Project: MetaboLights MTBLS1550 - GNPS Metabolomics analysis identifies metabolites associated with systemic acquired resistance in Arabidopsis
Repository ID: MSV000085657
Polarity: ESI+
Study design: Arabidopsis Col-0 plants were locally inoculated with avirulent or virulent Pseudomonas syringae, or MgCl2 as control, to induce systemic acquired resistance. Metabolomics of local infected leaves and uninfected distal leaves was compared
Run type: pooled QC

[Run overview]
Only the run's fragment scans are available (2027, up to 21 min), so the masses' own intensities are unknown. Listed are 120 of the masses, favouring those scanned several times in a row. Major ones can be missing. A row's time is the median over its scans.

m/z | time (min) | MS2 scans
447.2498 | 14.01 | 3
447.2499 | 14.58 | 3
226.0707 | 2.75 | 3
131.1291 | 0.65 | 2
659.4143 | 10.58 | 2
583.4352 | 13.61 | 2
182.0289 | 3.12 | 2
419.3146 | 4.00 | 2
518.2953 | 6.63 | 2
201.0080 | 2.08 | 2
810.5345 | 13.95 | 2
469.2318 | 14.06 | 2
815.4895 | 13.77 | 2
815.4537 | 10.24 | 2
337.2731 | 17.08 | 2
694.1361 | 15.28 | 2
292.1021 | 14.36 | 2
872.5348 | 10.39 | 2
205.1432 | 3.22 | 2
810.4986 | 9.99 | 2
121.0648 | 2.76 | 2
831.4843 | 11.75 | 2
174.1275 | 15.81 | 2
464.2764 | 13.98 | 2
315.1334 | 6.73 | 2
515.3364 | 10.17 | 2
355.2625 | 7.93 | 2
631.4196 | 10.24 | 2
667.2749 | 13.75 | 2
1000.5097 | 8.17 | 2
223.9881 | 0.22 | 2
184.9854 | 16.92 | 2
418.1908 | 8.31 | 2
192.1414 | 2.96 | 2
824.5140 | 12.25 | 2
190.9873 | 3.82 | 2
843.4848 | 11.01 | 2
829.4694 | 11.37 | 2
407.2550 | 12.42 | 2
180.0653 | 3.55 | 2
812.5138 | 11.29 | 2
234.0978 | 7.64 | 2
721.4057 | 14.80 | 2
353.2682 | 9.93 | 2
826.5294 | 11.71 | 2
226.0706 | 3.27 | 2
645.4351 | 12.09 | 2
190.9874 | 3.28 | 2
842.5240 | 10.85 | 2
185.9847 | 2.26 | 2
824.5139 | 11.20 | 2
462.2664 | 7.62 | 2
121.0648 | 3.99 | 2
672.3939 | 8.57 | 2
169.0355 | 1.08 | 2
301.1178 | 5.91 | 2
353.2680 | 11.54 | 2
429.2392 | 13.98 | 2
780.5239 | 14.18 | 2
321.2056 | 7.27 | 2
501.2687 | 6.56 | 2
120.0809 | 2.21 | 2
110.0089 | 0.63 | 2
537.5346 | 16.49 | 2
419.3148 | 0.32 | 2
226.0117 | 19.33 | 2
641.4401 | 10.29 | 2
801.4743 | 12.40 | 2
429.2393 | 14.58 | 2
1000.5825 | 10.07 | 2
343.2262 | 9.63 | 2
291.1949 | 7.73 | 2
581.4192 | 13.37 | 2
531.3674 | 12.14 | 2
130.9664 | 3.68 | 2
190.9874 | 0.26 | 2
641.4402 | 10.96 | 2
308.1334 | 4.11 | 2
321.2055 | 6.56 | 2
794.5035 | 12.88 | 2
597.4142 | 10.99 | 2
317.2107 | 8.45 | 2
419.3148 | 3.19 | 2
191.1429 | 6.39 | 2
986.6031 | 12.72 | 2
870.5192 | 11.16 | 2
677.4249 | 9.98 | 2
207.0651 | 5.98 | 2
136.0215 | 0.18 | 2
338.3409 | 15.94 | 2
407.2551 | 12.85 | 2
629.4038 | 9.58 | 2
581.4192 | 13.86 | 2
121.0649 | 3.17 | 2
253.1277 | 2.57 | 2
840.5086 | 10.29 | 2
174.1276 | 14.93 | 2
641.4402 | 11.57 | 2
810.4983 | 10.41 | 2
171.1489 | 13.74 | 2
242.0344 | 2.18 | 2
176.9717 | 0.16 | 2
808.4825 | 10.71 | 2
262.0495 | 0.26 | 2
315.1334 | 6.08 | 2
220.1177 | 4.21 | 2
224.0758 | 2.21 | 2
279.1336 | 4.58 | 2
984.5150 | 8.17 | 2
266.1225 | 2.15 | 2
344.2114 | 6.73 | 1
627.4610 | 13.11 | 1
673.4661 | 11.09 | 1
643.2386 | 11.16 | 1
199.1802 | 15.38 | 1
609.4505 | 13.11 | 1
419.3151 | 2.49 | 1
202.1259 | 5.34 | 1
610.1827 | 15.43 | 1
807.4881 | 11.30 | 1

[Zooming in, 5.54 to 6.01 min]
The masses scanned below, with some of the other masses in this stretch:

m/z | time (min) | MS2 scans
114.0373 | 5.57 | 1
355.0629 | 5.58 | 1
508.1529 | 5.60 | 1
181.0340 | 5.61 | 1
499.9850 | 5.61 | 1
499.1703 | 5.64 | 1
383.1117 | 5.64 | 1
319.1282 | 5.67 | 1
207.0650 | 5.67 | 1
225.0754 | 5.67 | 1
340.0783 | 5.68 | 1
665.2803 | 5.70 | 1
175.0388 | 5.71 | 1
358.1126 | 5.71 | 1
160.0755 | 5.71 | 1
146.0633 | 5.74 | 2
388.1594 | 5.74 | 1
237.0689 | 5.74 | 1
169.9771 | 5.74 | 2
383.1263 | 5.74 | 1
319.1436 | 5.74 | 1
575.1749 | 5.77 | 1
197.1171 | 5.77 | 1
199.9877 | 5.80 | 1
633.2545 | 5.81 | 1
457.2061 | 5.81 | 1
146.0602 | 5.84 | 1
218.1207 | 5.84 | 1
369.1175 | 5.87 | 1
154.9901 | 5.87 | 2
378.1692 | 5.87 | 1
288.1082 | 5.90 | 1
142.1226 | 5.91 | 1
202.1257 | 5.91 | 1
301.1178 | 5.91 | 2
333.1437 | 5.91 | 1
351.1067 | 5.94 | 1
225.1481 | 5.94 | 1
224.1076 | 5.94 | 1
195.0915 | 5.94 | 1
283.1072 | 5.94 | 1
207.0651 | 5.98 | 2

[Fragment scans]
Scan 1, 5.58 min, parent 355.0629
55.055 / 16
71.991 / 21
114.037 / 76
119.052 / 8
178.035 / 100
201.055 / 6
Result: Possibly a dimer of the ion at 178.035. Candidate ion formulas, none certain: C11H19N2O7S2+, score 0.25.

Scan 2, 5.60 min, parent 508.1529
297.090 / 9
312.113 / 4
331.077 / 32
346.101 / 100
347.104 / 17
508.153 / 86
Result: Candidate ion formulas, none certain: C26H26N3O6S+, score 0.32. Losses from the precursor: C6H10O5 to 346.101.

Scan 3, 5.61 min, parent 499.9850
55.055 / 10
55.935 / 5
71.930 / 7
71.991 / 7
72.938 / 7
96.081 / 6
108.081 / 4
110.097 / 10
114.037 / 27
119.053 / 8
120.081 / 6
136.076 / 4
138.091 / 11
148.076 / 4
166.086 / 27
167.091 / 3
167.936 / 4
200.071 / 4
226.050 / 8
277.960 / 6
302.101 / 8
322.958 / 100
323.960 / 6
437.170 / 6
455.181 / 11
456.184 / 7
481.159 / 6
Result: Fragments with one fitting formula: 138.091 C8H12NO+, 120.081 C8H10N+, 110.097 C7H12N+, 96.081 C6H10N+.

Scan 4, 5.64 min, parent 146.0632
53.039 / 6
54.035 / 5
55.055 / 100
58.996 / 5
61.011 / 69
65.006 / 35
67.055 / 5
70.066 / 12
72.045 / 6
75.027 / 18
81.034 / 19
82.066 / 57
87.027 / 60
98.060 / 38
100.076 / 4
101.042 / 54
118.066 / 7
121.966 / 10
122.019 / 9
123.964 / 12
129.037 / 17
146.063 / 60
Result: Tentatively 5-methylsulfinylpentyl nitrile, C[S+]([O-])CCCCC#N (C6H11NOS, [M+H]+). Estimated probability 0.66. Likely class: Sulfoxides.
Structure candidates for C6H11NOS [M+H]+, most likely first:
- 5-methylsulfinylpentyl nitrile, C[S+]([O-])CCCCC#N, p=66%
- other, p=34%
Peak assignments:
- 53.039 C4H5+ loss of C2H7NOS
- 54.035 C3H4N+ loss of C3H8OS
- 55.055 C4H7+ loss of C2H5NOS
- 58.996 C2H3S+ loss of C4H9NO
- 61.011 C2H5S+ loss of C4H7NO
- 65.006 CH5OS+ loss of C5H7N
- 67.055 C5H7+ loss of CH5NOS
- 70.066 C4H8N+ loss of C2H4OS
- 72.045 C3H6NO+ loss of C3H6S
- 75.027 C3H7S+ loss of C3H5NO
- 81.034 C5H5O+
- 82.066 C5H8N+ loss of CH4OS
- 87.027 C4H7S+ loss of C2H5NO
- 98.060 C5H8NO+ loss of CH4S
- 101.042 C5H9S+ loss of CH3NO
- 129.037 C6H9OS+ loss of NH3
- 146.063 C6H12NOS+ precursor

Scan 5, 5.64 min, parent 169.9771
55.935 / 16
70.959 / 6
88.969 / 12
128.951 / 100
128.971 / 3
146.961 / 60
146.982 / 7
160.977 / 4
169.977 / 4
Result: Reads as inorganic or metal-containing ion. Estimated probability 0.80.

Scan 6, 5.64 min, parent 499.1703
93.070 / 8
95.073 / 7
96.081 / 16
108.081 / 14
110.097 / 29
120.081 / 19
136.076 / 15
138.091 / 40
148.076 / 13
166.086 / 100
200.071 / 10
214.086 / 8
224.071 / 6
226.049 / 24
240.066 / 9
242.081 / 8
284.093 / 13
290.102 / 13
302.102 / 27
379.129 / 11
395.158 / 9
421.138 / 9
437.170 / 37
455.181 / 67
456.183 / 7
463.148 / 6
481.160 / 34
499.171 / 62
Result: Fragments with one fitting formula: 138.091 C8H12NO+, 136.076 C8H10NO+, 120.081 C8H10N+, 110.097 C7H12N+, 108.081 C7H10N+, 96.081 C6H10N+, 93.070 C7H9+.

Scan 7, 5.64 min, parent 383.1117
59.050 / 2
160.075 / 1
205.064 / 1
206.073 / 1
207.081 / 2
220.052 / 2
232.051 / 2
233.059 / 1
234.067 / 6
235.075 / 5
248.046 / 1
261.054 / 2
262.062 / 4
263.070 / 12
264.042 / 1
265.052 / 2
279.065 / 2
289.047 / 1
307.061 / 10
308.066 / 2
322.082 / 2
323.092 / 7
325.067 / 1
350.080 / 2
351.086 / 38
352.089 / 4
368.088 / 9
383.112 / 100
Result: C21H19O7+; most likely C21H18O7 as [M+H]+. No structure assigned. Estimated probability 0.85.
Peak assignments:
- 59.050 C3H7O+
- 207.081 C15H11O+
- 261.054 C17H9O3+
- 263.070 C17H11O3+
- 307.061 C18H11O5+ loss of C3H8O2
- 323.092 C19H15O5+ loss of C2H4O2
- 351.086 C20H15O6+ loss of CH4O
- 383.112 C21H19O7+ precursor

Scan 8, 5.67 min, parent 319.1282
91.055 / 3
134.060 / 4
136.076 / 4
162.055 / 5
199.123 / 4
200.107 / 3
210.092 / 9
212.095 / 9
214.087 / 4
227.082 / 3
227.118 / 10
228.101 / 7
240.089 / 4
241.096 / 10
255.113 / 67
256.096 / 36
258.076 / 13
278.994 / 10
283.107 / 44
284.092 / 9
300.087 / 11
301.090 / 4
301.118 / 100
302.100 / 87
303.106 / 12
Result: Composition C16H19N2O5+; not identified further.

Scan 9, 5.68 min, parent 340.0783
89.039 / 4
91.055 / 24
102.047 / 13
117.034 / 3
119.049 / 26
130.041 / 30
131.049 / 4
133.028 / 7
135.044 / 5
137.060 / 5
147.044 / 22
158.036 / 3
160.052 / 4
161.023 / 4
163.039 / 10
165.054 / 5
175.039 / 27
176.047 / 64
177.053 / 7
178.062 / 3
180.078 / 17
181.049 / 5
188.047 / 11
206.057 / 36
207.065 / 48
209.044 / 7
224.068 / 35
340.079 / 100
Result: Candidate ion formulas, none certain: C16H15NNaO6+, score 0.08. Fragments with one fitting formula: 91.055 C7H7+, 89.039 C7H5+.

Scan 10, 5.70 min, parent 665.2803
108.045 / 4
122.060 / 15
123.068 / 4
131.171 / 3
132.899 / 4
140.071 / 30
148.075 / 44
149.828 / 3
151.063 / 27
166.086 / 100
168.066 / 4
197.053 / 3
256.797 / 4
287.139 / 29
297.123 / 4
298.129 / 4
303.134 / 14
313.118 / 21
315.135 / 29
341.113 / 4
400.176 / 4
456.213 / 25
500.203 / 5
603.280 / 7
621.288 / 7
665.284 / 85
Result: Fragments with one fitting formula: 140.071 C7H10NO2+, 122.060 C7H8NO+.

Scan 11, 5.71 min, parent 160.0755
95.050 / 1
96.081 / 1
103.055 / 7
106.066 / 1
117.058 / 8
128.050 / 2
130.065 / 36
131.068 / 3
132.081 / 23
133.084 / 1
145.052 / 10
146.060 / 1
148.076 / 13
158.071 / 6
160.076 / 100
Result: Composition C10H10NO+; not identified further. Estimated probability 1.00. Likely class: Indoles and derivatives.
Peak assignments:
- 103.055 C8H7+ loss of C2H3NO
- 117.058 C8H7N+•
- 128.050 C9H6N+ loss of CH4O
- 130.065 C9H8N+ loss of CH2O
- 132.081 C9H10N+ loss of CO
- 145.052 C9H7NO+•

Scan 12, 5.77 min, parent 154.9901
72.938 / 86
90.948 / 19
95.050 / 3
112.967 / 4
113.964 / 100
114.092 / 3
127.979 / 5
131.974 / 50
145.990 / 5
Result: Reads as inorganic or metal-containing ion. Estimated probability 0.80.

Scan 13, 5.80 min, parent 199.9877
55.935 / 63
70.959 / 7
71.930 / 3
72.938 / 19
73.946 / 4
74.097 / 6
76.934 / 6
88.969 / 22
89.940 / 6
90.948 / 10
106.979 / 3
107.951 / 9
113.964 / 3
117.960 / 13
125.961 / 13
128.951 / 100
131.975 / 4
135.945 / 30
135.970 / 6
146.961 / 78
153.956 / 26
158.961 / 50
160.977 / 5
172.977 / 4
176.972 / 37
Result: Reads as inorganic or metal-containing ion. Estimated probability 0.80.

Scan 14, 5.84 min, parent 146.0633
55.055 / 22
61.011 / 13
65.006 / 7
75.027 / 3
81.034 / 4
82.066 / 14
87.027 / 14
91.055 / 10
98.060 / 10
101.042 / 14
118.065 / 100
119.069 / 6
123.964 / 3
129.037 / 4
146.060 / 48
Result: Composition C6H12NOS+; not identified further.

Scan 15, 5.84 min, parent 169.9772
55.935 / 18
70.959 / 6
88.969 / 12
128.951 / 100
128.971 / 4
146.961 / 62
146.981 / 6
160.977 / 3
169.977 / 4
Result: Reads as inorganic or metal-containing ion. Estimated probability 0.80.

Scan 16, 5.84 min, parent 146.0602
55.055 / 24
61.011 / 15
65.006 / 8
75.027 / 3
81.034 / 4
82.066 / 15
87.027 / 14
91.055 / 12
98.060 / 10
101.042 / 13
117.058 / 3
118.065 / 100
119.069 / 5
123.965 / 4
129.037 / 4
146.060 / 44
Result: Ion formula probably C9H8NO+. Estimated probability 0.90.
Peak assignments:
- 81.034 C5H5O+ loss of C4H3N
- 91.055 C7H7+ loss of C2HNO
- 118.065 C8H8N+ loss of CO
- 146.060 C9H8NO+ precursor

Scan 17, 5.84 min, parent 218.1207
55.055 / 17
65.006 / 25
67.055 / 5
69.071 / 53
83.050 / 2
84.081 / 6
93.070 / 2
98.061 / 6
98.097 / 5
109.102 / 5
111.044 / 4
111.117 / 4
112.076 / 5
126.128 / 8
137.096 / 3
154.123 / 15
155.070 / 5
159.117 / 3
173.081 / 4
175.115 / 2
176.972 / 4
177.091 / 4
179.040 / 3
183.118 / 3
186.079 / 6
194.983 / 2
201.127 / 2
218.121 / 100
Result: Ion formula probably C10H20NO2S+. Estimated probability 0.56.
Peak assignments:
- 55.055 C4H7+
- 65.006 CH5OS+
- 67.055 C5H7+
- 69.071 C5H9+
- 84.081 C5H10N+
- 98.061 C5H8NO+
- 98.097 C6H12N+
- 109.102 C8H13+
- 111.044 C6H7O2+
- 111.117 C8H15+
- 112.076 C6H10NO+
- 126.128 C8H16N+ loss of C2H4O2S
- 137.096 C9H13O+
- 154.123 C9H16NO+ loss of CH4OS
- 175.115 C9H19OS+ loss of HNCO
- 218.121 C10H20NO2S+ precursor

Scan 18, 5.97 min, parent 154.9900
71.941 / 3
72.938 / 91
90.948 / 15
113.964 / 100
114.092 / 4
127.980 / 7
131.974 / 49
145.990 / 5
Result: Reads as inorganic or metal-containing ion. Estimated probability 0.80.

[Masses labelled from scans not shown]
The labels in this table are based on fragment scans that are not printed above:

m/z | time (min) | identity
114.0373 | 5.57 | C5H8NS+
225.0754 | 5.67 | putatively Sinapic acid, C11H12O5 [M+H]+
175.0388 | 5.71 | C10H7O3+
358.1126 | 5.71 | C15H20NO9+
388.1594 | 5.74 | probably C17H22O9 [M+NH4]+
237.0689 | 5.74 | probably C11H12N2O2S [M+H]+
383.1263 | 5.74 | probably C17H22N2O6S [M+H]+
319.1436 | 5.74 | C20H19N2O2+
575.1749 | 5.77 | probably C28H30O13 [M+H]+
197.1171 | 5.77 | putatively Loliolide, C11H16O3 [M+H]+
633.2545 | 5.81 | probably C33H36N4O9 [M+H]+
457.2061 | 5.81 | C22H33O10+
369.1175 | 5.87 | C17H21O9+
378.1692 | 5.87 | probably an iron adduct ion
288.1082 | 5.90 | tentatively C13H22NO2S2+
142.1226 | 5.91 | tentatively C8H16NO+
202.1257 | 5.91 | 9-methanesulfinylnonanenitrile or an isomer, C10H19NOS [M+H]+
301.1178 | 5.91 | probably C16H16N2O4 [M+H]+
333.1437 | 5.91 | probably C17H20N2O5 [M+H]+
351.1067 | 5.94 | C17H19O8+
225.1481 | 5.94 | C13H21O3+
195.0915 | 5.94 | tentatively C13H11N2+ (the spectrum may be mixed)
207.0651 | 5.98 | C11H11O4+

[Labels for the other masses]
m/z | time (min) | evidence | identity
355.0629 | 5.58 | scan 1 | not assigned
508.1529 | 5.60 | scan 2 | not assigned
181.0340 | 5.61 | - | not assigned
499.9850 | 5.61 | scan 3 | not assigned
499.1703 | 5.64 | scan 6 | not assigned
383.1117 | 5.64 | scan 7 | probably C21H18O7 [M+H]+
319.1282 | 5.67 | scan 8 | probably C16H19N2O5+
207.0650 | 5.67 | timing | probably [M+H-H2O]+ of the molecule that gives 225.0754 (putatively Sinapic acid)
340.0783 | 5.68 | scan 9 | not assigned
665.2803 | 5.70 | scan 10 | not assigned
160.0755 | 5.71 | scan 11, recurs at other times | C10H10NO+ (perhaps background, or a peak's tail)
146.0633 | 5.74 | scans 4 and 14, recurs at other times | tentatively 5-methylsulfinylpentyl nitrile, C6H11NOS [M+H]+ (perhaps background, or a peak's tail)
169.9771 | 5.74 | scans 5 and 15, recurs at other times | probably an inorganic or metal-containing ion (perhaps background, or a peak's tail)
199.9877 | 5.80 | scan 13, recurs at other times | probably an inorganic or metal-containing ion (perhaps background, or a peak's tail)
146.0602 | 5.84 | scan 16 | tentatively C9H8NO+
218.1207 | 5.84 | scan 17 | tentatively C10H20NO2S+
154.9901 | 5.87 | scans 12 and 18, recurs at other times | probably an inorganic or metal-containing ion (perhaps background, or a peak's tail)
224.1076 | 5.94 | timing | probably [M+Na]+ of the molecule that gives 202.1257 (9-methanesulfinylnonanenitrile or an isomer)
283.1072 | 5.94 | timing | probably [M+H-H2O]+ of the molecule that gives 301.1178 (C16H16N2O4)

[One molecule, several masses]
- At 5.67 min, 2 masses probably come from one molecule, putatively Sinapic acid (C11H12O5): 225.0754 [M+H]+ and 207.0650 [M+H-H2O]+.
- At 5.91 min, 2 masses probably come from one molecule, 9-methanesulfinylnonanenitrile or an isomer (C10H19NOS): 202.1257 [M+H]+ and 224.1076 [M+Na]+.
- At 5.91 min, 2 masses probably come from one molecule, C16H16N2O4: 301.1178 [M+H]+ and 283.1072 [M+H-H2O]+.